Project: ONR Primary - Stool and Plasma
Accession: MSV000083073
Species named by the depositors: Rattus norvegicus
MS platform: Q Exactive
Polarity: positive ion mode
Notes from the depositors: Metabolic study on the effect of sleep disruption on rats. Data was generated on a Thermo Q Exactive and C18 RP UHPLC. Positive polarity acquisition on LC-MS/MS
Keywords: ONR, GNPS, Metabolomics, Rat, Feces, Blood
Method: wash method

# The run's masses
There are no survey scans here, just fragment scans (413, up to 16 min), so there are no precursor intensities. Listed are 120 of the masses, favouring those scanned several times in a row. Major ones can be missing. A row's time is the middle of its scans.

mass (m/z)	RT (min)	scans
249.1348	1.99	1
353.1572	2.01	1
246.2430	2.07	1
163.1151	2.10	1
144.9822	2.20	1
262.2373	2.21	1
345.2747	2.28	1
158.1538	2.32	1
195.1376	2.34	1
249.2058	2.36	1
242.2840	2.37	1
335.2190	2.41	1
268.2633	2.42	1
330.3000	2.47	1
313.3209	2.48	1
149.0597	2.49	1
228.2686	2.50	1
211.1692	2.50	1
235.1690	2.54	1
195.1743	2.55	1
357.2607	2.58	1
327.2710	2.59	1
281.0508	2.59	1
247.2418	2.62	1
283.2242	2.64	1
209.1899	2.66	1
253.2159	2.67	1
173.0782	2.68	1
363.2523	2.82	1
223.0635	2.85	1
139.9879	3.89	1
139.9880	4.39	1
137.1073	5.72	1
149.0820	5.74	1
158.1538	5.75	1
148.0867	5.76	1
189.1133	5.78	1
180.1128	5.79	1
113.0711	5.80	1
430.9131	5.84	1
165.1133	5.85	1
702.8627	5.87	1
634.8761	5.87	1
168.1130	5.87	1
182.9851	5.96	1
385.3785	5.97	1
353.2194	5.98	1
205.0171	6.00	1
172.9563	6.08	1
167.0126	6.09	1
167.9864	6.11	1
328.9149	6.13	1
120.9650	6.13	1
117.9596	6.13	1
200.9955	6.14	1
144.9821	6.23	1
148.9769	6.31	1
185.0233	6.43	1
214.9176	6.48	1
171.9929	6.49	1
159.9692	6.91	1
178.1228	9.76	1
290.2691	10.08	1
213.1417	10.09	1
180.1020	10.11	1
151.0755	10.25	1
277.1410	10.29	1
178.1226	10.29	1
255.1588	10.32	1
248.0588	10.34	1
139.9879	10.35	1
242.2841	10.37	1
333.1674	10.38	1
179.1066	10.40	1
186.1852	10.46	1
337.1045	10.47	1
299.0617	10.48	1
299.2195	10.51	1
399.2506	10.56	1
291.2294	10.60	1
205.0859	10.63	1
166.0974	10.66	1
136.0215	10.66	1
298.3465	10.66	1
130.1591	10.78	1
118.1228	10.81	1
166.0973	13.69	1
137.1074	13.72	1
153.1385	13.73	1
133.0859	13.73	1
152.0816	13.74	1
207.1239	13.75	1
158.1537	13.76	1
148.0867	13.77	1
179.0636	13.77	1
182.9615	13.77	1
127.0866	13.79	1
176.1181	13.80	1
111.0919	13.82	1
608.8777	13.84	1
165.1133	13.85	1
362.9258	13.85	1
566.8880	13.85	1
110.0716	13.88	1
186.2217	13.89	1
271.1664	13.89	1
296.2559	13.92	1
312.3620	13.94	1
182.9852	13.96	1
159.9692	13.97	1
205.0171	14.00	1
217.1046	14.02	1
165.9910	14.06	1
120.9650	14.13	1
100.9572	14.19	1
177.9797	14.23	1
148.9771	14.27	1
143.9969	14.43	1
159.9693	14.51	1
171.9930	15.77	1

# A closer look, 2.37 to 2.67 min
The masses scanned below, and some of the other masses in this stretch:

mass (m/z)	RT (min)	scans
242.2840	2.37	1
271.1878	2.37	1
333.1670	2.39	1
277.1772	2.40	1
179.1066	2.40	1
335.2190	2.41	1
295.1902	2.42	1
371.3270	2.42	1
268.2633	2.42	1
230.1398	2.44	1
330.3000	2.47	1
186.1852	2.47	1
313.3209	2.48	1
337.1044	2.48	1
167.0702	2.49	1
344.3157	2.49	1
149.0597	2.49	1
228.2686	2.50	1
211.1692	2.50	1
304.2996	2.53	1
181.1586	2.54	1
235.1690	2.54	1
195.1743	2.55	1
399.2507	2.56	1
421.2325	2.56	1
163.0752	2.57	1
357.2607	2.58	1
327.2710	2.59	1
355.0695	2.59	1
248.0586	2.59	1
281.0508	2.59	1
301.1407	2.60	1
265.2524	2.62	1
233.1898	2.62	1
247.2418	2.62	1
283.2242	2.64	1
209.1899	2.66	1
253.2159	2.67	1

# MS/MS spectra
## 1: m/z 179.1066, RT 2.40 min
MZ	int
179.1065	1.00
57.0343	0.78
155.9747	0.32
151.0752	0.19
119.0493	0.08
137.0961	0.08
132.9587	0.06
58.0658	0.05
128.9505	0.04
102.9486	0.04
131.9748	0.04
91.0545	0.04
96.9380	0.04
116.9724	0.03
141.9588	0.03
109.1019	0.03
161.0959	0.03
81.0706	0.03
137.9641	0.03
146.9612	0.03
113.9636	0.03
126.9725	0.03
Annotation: Likely formula C11H14O2 ([M+H]+, ion C11H15O2+). This scan alone may not settle the call. (p = 0.81).
Chance of each structure for C11H14O2 [M+H]+:
  Methyl eugenol, C=CCc1ccc(OC)c(OC)c1, p=17%
  Methyl isoeugenol, CC=Cc1ccc(OC)c(OC)c1, p=8%
  1-phenylethyl propionate, CCC(=O)OC(C)c1ccccc1, p=8%
  not listed, p=67%
Peak formulas, by exact mass:
  57.0343 C3H5O+ (C8H10O lost)
  91.0545 C7H7+ (C4H8O2 lost)
  109.1019 C8H13+ (C3H2O2 lost)
  119.0493 C8H7O+ (C3H8O lost)
  137.0961 C9H13O+ (C2H2O lost)
  151.0752 C9H11O2+ (C2H4 lost)
  161.0959 C11H13O+ (H2O lost)
  179.1065 C11H15O2+ precursor

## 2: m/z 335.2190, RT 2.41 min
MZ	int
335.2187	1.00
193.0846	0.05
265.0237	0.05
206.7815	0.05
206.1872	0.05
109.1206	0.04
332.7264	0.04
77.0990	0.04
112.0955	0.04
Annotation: Likely formula C18H32O4 ([M+Na]+, ion C18H32NaO4+).

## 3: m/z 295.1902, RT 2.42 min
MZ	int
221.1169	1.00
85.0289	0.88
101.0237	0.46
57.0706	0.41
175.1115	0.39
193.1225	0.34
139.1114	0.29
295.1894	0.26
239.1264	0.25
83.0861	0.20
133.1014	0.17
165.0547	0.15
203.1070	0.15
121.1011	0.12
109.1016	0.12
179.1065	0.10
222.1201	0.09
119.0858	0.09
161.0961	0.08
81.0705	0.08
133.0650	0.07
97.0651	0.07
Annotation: Likely formula C17H26O4 ([M+H]+, ion C17H27O4+). (p = 0.86).
Peak formulas, by exact mass:
  57.0706 C4H9+
  81.0705 C6H9+
  83.0861 C6H11+
  85.0289 C4H5O2+
  97.0651 C6H9O+ (C11H18O3 lost)
  101.0237 C4H5O3+ (C13H22O lost)
  109.1016 C8H13+ (C9H14O4 lost)
  119.0858 C9H11+ (C8H16O4 lost)
  121.1011 C9H13+ (C8H14O4 lost)
  133.0650 C9H9O+ (C8H18O3 lost)
  133.1014 C10H13+ (C7H14O4 lost)
  139.1114 C9H15O+ (C8H12O3 lost)
  161.0961 C11H13O+ (C6H14O3 lost)
  165.0547 C9H9O3+ (C8H18O lost)
  175.1115 C12H15O+ (C5H12O3 lost)
  179.1065 C11H15O2+ (C6H12O2 lost)
  193.1225 C12H17O2+ (C5H10O2 lost)
  221.1169 C13H17O3+ (C4H10O lost)
  295.1894 C17H27O4+ precursor

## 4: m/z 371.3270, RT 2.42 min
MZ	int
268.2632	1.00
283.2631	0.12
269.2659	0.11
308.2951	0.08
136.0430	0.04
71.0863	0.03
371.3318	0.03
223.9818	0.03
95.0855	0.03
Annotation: Composition C21H43N2O3+; not identified further. (p = 1.00).
Peak formulas, by exact mass:
  268.2632 C17H34NO+ (C4H9NO2 lost)
  283.2631 C18H35O2+ (C3H8N2O lost)
  308.2951 C20H38NO+ (CH5NO2 lost)
  371.3318 C21H43N2O3+ precursor

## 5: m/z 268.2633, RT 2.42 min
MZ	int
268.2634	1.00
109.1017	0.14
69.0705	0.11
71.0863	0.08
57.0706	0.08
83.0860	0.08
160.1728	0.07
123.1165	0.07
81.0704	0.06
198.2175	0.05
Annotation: Composition C17H34NO+; not identified further. (p = 0.96).
Peak formulas, by exact mass:
  57.0706 C4H9+
  69.0705 C5H9+ (C12H25NO lost)
  71.0863 C5H11+ (C12H23NO lost)
  81.0704 C6H9+ (C11H25NO lost)
  83.0860 C6H11+ (C11H23NO lost)
  109.1017 C8H13+ (C9H21NO lost)
  123.1165 C9H15+ (C8H19NO lost)
  268.2634 C17H34NO+ precursor

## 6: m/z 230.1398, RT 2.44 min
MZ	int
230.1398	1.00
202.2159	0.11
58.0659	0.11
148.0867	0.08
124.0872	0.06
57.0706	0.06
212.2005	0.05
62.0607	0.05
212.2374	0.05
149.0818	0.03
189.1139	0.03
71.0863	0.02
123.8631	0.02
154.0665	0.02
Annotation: Ion formula probably C12H16N5+. (p = 0.56).
Peak formulas, by exact mass:
  57.0706 C4H9+ (C8H7N5 lost)
  58.0659 C3H8N+ (C9H8N4 lost)
  71.0863 C5H11+ (C7H5N5 lost)
  124.0872 C6H10N3+ (C6H6N2 lost)
  148.0867 C8H10N3+ (C4H6N2 lost)
  149.0818 C7H9N4+ (C5H7N lost)
  189.1139 C10H13N4+ (C2H3N lost)
  230.1398 C12H16N5+ precursor

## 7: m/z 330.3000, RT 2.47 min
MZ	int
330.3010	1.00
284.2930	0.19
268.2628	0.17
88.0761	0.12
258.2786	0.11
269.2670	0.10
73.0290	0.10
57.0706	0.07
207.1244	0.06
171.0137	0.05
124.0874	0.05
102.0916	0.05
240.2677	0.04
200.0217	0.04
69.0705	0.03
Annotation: Ion formula probably C19H40NO3+. This ion alone may not settle the call.

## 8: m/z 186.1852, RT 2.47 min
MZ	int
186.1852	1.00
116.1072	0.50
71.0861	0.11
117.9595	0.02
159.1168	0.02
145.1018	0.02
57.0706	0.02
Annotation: Likely formula C11H23NO ([M+H]+, ion C11H24NO+). (p = 0.97).
Chance of each structure for C11H23NO [M+H]+:
  4-methyl-N-(2-methylbutyl)pentanamide, CCC(C)CNC(=O)CCC(C)C, p=18%
  CCC(C)CNC(=O)C(C)C(C)C (in silico), p=13%
  N-[(2S)-2-methylbutyl]hexanamide, CCCCCC(=O)NCC(C)CC, p=11%
  N-pentylhexanamide, CCCCCNC(=O)CCCCC, p=5%
  3-methyl-N-(2-methylbutyl)pentanamide, CCC(C)CNC(=O)CC(C)CC, p=3%
  not listed, p=50%
Peak formulas, by exact mass:
  71.0861 C5H11+ (C6H13NO lost)
  116.1072 C6H14NO+ (C5H10 lost)
  186.1852 C11H24NO+ precursor

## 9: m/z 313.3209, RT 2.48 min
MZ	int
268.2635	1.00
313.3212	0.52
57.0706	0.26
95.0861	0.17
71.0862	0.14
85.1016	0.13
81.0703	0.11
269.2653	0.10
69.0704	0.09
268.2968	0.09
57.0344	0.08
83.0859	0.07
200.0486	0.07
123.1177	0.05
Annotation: Tentatively N-[3-(dimethylamino)propyl]tetradecanamide, CCCCCCCCCCCCCC(=O)NCCCN(C)C or a related isomer (C19H40N2O, [M+H]+). (p = 0.66).
Peak formulas, by exact mass:
  57.0344 C3H5O+
  57.0706 C4H9+
  69.0704 C5H9+
  71.0862 C5H11+
  81.0703 C6H9+
  83.0859 C6H11+
  85.1016 C6H13+
  95.0861 C7H11+
  123.1177 C9H15+
  268.2635 C17H34NO+ (C2H7N lost)
  313.3212 C19H41N2O+ precursor

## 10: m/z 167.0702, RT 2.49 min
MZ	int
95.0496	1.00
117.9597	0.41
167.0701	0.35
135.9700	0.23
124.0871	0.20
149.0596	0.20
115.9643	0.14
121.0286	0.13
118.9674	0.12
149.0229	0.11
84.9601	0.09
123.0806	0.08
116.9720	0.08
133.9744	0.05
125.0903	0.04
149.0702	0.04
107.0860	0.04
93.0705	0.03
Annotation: [M+H]+ of C9H10O3; best candidate, uncertain: 4-ethoxybenzoic acid, CCOc1ccc(C(=O)O)cc1. (p = 0.53). Likely class: Benzene and substituted derivatives.
Chance of each structure for C9H10O3 [M+H]+:
  4-ethoxybenzoic acid, CCOc1ccc(C(=O)O)cc1, p=53%
  3-ethoxybenzoic acid, CCOc1cccc(C(=O)O)c1, p=3%
  not listed, p=44%
Peak formulas, by exact mass:
  95.0496 C6H7O+ (C3H4O2 lost)
  121.0286 C7H5O2+ (C2H6O lost)
  123.0806 C8H11O+ (CO2 lost)
  149.0596 C9H9O2+ (H2O lost)
  167.0701 C9H11O3+ precursor

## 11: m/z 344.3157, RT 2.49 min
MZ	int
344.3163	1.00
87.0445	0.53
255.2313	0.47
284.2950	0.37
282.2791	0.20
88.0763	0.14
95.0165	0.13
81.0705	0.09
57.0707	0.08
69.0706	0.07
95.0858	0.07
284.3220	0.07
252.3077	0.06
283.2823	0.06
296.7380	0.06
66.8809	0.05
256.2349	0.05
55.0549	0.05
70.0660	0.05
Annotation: Ion formula probably C20H42NO3+. (p = 0.80).
Peak formulas, by exact mass:
  55.0549 C4H7+
  57.0707 C4H9+
  69.0706 C5H9+
  70.0660 C4H8N+
  81.0705 C6H9+
  87.0445 C4H7O2+
  88.0763 C4H10NO+
  95.0858 C7H11+
  255.2313 C16H31O2+ (C4H11NO lost)
  282.2791 C18H36NO+ (C2H6O2 lost)
  284.2950 C18H38NO+ (C2H4O2 lost)
  344.3163 C20H42NO3+ precursor

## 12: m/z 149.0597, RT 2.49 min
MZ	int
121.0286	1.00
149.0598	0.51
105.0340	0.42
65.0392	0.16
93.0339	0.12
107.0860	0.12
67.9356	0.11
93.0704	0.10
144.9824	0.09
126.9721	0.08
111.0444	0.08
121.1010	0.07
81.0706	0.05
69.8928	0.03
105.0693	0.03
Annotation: Composition C9H9O2+; not identified further. (p = 0.99).
Peak formulas, by exact mass:
  65.0392 C5H5+ (C4H4O2 lost)
  93.0339 C6H5O+ (C3H4O lost)
  93.0704 C7H9+ (C2O2 lost)
  105.0340 C7H5O+ (C2H4O lost)
  111.0444 C6H7O2+ (C3H2 lost)
  121.0286 C7H5O2+ (C2H4 lost)
  149.0598 C9H9O2+ precursor

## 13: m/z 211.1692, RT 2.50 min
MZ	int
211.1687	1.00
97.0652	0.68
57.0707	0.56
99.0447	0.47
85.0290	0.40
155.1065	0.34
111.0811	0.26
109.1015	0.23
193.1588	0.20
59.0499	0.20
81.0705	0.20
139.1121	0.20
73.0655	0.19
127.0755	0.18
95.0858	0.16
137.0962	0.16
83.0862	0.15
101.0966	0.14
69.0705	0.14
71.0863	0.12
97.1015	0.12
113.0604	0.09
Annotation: Likely formula C13H22O2 ([M+H]+, ion C13H23O2+). (p = 0.83).
Peak formulas, by exact mass:
  57.0707 C4H9+ (C9H14O2 lost)
  59.0499 C3H7O+ (C10H16O lost)
  69.0705 C5H9+ (C8H14O2 lost)
  71.0863 C5H11+ (C8H12O2 lost)
  73.0655 C4H9O+ (C9H14O lost)
  81.0705 C6H9+ (C7H14O2 lost)
  83.0862 C6H11+ (C7H12O2 lost)
  85.0290 C4H5O2+ (C9H18 lost)
  95.0858 C7H11+ (C6H12O2 lost)
  97.0652 C6H9O+ (C7H14O lost)
  97.1015 C7H13+ (C6H10O2 lost)
  99.0447 C5H7O2+ (C8H16 lost)
  101.0966 C6H13O+ (C7H10O lost)
  109.1015 C8H13+ (C5H10O2 lost)
  111.0811 C7H11O+ (C6H12O lost)
  113.0604 C6H9O2+ (C7H14 lost)
  127.0755 C7H11O2+ (C6H12 lost)
  137.0962 C9H13O+ (C4H10O lost)
  139.1121 C9H15O+ (C4H8O lost)
  155.1065 C9H15O2+ (C4H8 lost)
  193.1588 C13H21O+ (H2O lost)
  211.1687 C13H23O2+ precursor

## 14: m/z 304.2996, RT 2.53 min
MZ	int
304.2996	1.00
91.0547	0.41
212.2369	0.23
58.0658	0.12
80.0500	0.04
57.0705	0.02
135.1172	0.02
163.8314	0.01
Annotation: [M]+ of C21H38N: Benzododecinium, CCCCCCCCCCCC[N+](C)(C)Cc1ccccc1, or an isomer much like it. (p = 0.95). Likely class: Benzene and substituted derivatives.
Chance of each structure for C21H38N [M]+:
  Benzododecinium, CCCCCCCCCCCC[N+](C)(C)Cc1ccccc1, p=48%
  not listed, p=52%
Peak formulas, by exact mass:
  57.0705 C4H9+
  58.0658 C3H8N+
  80.0500 C5H6N+
  91.0547 C7H7+
  212.2369 C14H30N+ (C7H8 lost)
  304.2996 C21H38N+ precursor

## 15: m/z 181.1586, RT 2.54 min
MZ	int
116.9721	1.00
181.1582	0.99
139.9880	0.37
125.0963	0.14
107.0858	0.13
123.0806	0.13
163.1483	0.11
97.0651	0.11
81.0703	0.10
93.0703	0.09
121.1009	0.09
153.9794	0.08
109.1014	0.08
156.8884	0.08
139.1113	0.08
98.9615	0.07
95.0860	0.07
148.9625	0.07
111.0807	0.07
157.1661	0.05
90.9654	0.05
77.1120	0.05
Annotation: Composition C12H21O+; not identified further.

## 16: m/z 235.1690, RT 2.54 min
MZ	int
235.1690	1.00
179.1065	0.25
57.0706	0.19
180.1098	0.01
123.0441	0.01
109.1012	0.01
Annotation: Composition C15H23O2+; not identified further. (p = 1.00).
Peak formulas, by exact mass:
  57.0706 C4H9+ (C11H14O2 lost)
  123.0441 C7H7O2+ (C8H16 lost)
  179.1065 C11H15O2+ (C4H8 lost)
  235.1690 C15H23O2+ precursor

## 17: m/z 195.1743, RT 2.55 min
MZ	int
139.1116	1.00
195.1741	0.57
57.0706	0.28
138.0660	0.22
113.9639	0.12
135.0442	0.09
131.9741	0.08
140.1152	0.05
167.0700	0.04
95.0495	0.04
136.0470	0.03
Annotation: Likely formula C13H22O ([M+H]+, ion C13H23O+). (p = 0.94).
Peak formulas, by exact mass:
  57.0706 C4H9+ (C9H14O lost)
  139.1116 C9H15O+ (C4H8 lost)
  195.1741 C13H23O+ precursor

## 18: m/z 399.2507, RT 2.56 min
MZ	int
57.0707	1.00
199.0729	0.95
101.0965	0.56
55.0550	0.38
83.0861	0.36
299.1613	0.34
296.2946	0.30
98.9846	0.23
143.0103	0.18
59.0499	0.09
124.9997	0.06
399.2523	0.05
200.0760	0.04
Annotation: [M+H]+ of C18H39O7P; best candidate, uncertain: Tri(butoxyethyl)phosphate, CCCCOCCOP(=O)(OCCOCCCC)OCCOCCCC. (p = 0.57). Likely class: Organic phosphoric acids and derivatives.
Chance of each structure for C18H39O7P [M+H]+:
  Tri(butoxyethyl)phosphate, CCCCOCCOP(=O)(OCCOCCCC)OCCOCCCC, p=57%
  not listed, p=43%
Peak formulas, by exact mass:
  55.0550 C4H7+
  57.0707 C4H9+
  59.0499 C3H7O+
  83.0861 C6H11+
  98.9846 H4O4P+
  101.0965 C6H13O+
  124.9997 C2H6O4P+
  143.0103 C2H8O5P+
  199.0729 C6H16O5P+
  299.1613 C12H28O6P+ (C6H12O lost)
  399.2523 C18H40O7P+ precursor

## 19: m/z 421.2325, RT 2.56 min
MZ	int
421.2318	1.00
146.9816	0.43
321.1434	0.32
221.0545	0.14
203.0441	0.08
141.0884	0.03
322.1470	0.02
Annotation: Appears at about the same time as scan 18, and the two masses fit one molecule, C18H39O7P, as [M+H]+ there and [M+Na]+ here. That would make the ion C18H39NaO7P+.
Peak formulas, by exact mass:
  141.0884 C6H14NaO2+
  146.9816 C2H5NaO4P+
  203.0441 C6H13NaO4P+
  221.0545 C6H15NaO5P+
  321.1434 C12H27NaO6P+ (C6H12O lost)
  421.2318 C18H39NaO7P+ precursor

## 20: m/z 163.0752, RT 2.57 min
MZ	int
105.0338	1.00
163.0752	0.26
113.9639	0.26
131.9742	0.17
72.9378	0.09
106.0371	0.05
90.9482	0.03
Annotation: Composition C10H11O2+; not identified further. (p = 0.92).
Peak formulas, by exact mass:
  105.0338 C7H5O+ (C3H6O lost)
  163.0752 C10H11O2+ precursor

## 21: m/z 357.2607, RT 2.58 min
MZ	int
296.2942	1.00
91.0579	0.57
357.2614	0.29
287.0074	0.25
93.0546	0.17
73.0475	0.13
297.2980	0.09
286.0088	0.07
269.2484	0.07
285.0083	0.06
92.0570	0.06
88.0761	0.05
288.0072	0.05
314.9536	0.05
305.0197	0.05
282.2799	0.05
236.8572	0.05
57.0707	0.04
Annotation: Composition C18H38NaO5+; not identified further. This ion alone may not settle the call. Some main peaks are unassigned, so the spectrum may be mixed.

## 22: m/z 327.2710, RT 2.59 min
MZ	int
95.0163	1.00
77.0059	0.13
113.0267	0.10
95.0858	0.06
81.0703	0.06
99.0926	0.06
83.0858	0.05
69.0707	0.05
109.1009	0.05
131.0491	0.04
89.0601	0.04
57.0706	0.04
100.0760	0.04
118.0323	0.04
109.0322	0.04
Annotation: Fragments with one fitting formula: 95.0858 C7H11+, 81.0703 C6H9+. Formula: undetermined. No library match.

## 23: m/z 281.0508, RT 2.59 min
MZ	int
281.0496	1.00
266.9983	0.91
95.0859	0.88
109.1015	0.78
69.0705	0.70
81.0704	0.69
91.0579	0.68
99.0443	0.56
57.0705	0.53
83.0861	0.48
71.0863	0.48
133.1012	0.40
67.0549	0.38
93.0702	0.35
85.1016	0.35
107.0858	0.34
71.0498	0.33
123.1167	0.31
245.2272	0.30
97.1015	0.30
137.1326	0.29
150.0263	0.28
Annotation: Fragments with one fitting formula: 71.0863 C5H11+, 71.0498 C4H7O+, 69.0705 C5H9+, 67.0549 C5H7+, 57.0705 C4H9+. Formula: undetermined. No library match.

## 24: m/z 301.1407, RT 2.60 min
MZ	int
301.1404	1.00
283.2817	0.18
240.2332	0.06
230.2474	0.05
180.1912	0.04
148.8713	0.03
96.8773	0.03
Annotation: Ion formula probably C16H22NaO4+.

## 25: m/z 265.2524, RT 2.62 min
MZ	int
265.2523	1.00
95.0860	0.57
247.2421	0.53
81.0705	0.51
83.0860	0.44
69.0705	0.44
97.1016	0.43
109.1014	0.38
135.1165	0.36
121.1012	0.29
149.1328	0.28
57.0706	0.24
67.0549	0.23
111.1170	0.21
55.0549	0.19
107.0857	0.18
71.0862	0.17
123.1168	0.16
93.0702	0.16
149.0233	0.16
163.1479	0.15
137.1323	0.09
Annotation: [M+H-H2O]+ of FA 18:1, C18H34O2; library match, given at the level the spectrum supports. Belongs to fatty acid.
Peak formulas, by exact mass:
  55.0549 C4H7+
  57.0706 C4H9+
  67.0549 C5H7+ (C13H26O lost)
  69.0705 C5H9+ (C13H24O lost)
  71.0862 C5H11+ (C13H22O lost)
  81.0705 C6H9+ (C12H24O lost)
  83.0860 C6H11+ (C12H22O lost)
  93.0702 C7H9+ (C11H24O lost)
  95.0860 C7H11+ (C11H22O lost)
  97.1016 C7H13+ (C11H20O lost)
  107.0857 C8H11+ (C10H22O lost)
  109.1014 C8H13+ (C10H20O lost)
  111.1170 C8H15+ (C10H18O lost)
  121.1012 C9H13+ (C9H20O lost)
  123.1168 C9H15+ (C9H18O lost)
  135.1165 C10H15+ (C8H18O lost)
  137.1323 C10H17+ (C8H16O lost)
  149.1328 C11H17+ (C7H16O lost)
  163.1479 C12H19+ (C6H14O lost)
  247.2421 C18H31+ (H2O lost)
  265.2523 C18H33O+ precursor

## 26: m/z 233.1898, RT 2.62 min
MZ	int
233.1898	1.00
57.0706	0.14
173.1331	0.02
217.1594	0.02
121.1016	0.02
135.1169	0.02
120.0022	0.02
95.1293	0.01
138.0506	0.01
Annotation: Composition C16H25O+; not identified further. (p = 0.98).
Peak formulas, by exact mass:
  57.0706 C4H9+ (C12H16O lost)
  121.1016 C9H13+ (C7H12O lost)
  135.1169 C10H15+ (C6H10O lost)
  173.1331 C13H17+ (C3H8O lost)
  217.1594 C15H21O+ (CH4 lost)
  233.1898 C16H25O+ precursor

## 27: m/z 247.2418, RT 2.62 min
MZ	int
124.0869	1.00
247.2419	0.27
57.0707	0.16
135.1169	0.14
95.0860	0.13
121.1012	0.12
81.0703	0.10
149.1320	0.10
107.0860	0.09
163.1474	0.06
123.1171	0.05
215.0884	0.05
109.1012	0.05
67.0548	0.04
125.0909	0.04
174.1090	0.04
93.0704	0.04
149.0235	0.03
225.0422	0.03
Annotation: Elutes with scan 25, and together they fit one molecule, C18H34O2, as [M+H-H2O]+ there and [M+H-2H2O]+ here. That would make the ion C18H31+.

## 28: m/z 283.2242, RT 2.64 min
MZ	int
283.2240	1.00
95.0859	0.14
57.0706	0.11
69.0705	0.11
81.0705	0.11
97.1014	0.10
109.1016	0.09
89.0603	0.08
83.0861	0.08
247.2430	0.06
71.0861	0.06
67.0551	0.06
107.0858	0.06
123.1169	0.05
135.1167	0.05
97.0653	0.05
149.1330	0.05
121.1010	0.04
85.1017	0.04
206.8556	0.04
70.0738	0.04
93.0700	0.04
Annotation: Fragments with one fitting formula: 89.0603 C4H9O2+, 85.1017 C6H13+, 83.0861 C6H11+, 81.0705 C6H9+, 71.0861 C5H11+, 69.0705 C5H9+, 57.0706 C4H9+. Possible markers: 89.0603 (polyethylene glycol unit). Formula: undetermined. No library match.

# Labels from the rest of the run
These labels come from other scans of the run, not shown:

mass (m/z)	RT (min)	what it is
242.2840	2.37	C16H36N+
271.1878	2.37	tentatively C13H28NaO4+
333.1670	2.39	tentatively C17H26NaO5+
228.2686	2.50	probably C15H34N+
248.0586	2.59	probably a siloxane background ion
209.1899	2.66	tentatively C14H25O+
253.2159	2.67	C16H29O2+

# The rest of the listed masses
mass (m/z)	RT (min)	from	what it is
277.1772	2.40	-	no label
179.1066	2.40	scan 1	probably C11H14O2 [M+H]+
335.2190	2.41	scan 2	probably C18H32O4 [M+Na]+
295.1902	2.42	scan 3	probably C17H26O4 [M+H]+
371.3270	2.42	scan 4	C21H43N2O3+
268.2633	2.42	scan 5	C17H34NO+
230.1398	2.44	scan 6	tentatively C12H16N5+
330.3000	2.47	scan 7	tentatively C19H40NO3+
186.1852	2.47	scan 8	probably C11H23NO [M+H]+
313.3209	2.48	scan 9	tentatively N-[3-(dimethylamino)propyl]tetradecanamide or an isomer, C19H40N2O [M+H]+, usually a lab contaminant
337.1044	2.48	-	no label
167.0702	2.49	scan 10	tentatively 4-ethoxybenzoic acid, C9H10O3 [M+H]+
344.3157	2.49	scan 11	tentatively C20H42NO3+
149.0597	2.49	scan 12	C9H9O2+
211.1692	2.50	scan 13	probably C13H22O2 [M+H]+
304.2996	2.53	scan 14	Benzododecinium or an isomer, C21H38N [M]+, usually a lab contaminant
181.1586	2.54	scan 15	probably C12H21O+
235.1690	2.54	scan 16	C15H23O2+
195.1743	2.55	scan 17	probably C13H22O [M+H]+
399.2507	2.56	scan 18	tentatively Tri(butoxyethyl)phosphate, C18H39O7P [M+H]+, usually a lab contaminant
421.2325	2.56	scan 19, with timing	probably [M+Na]+ of the molecule that gives 399.2507 (tentatively Tri(butoxyethyl)phosphate), usually a lab contaminant
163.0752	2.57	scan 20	C10H11O2+
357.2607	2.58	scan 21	probably C18H38NaO5+ (the spectrum may be mixed)
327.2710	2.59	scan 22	no label
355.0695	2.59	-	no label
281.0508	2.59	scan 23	no label
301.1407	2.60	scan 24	tentatively C16H22NaO4+
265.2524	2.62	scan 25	putatively FA 18:1, C18H34O2 [M+H-H2O]+
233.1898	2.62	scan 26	C16H25O+
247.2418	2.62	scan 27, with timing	probably [M+H-2H2O]+ of the molecule that gives 265.2524 (putatively FA 18:1)
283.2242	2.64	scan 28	no label

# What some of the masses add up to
- At 2.56 min, 2 masses probably come from one molecule, tentatively Tri(butoxyethyl)phosphate (C18H39O7P), usually a lab contaminant: 399.2507 [M+H]+ and 421.2325 [M+Na]+.
- At 2.62 min, 2 masses probably come from one molecule, putatively FA 18:1 (C18H34O2): 265.2524 [M+H-H2O]+ and 247.2418 [M+H-2H2O]+.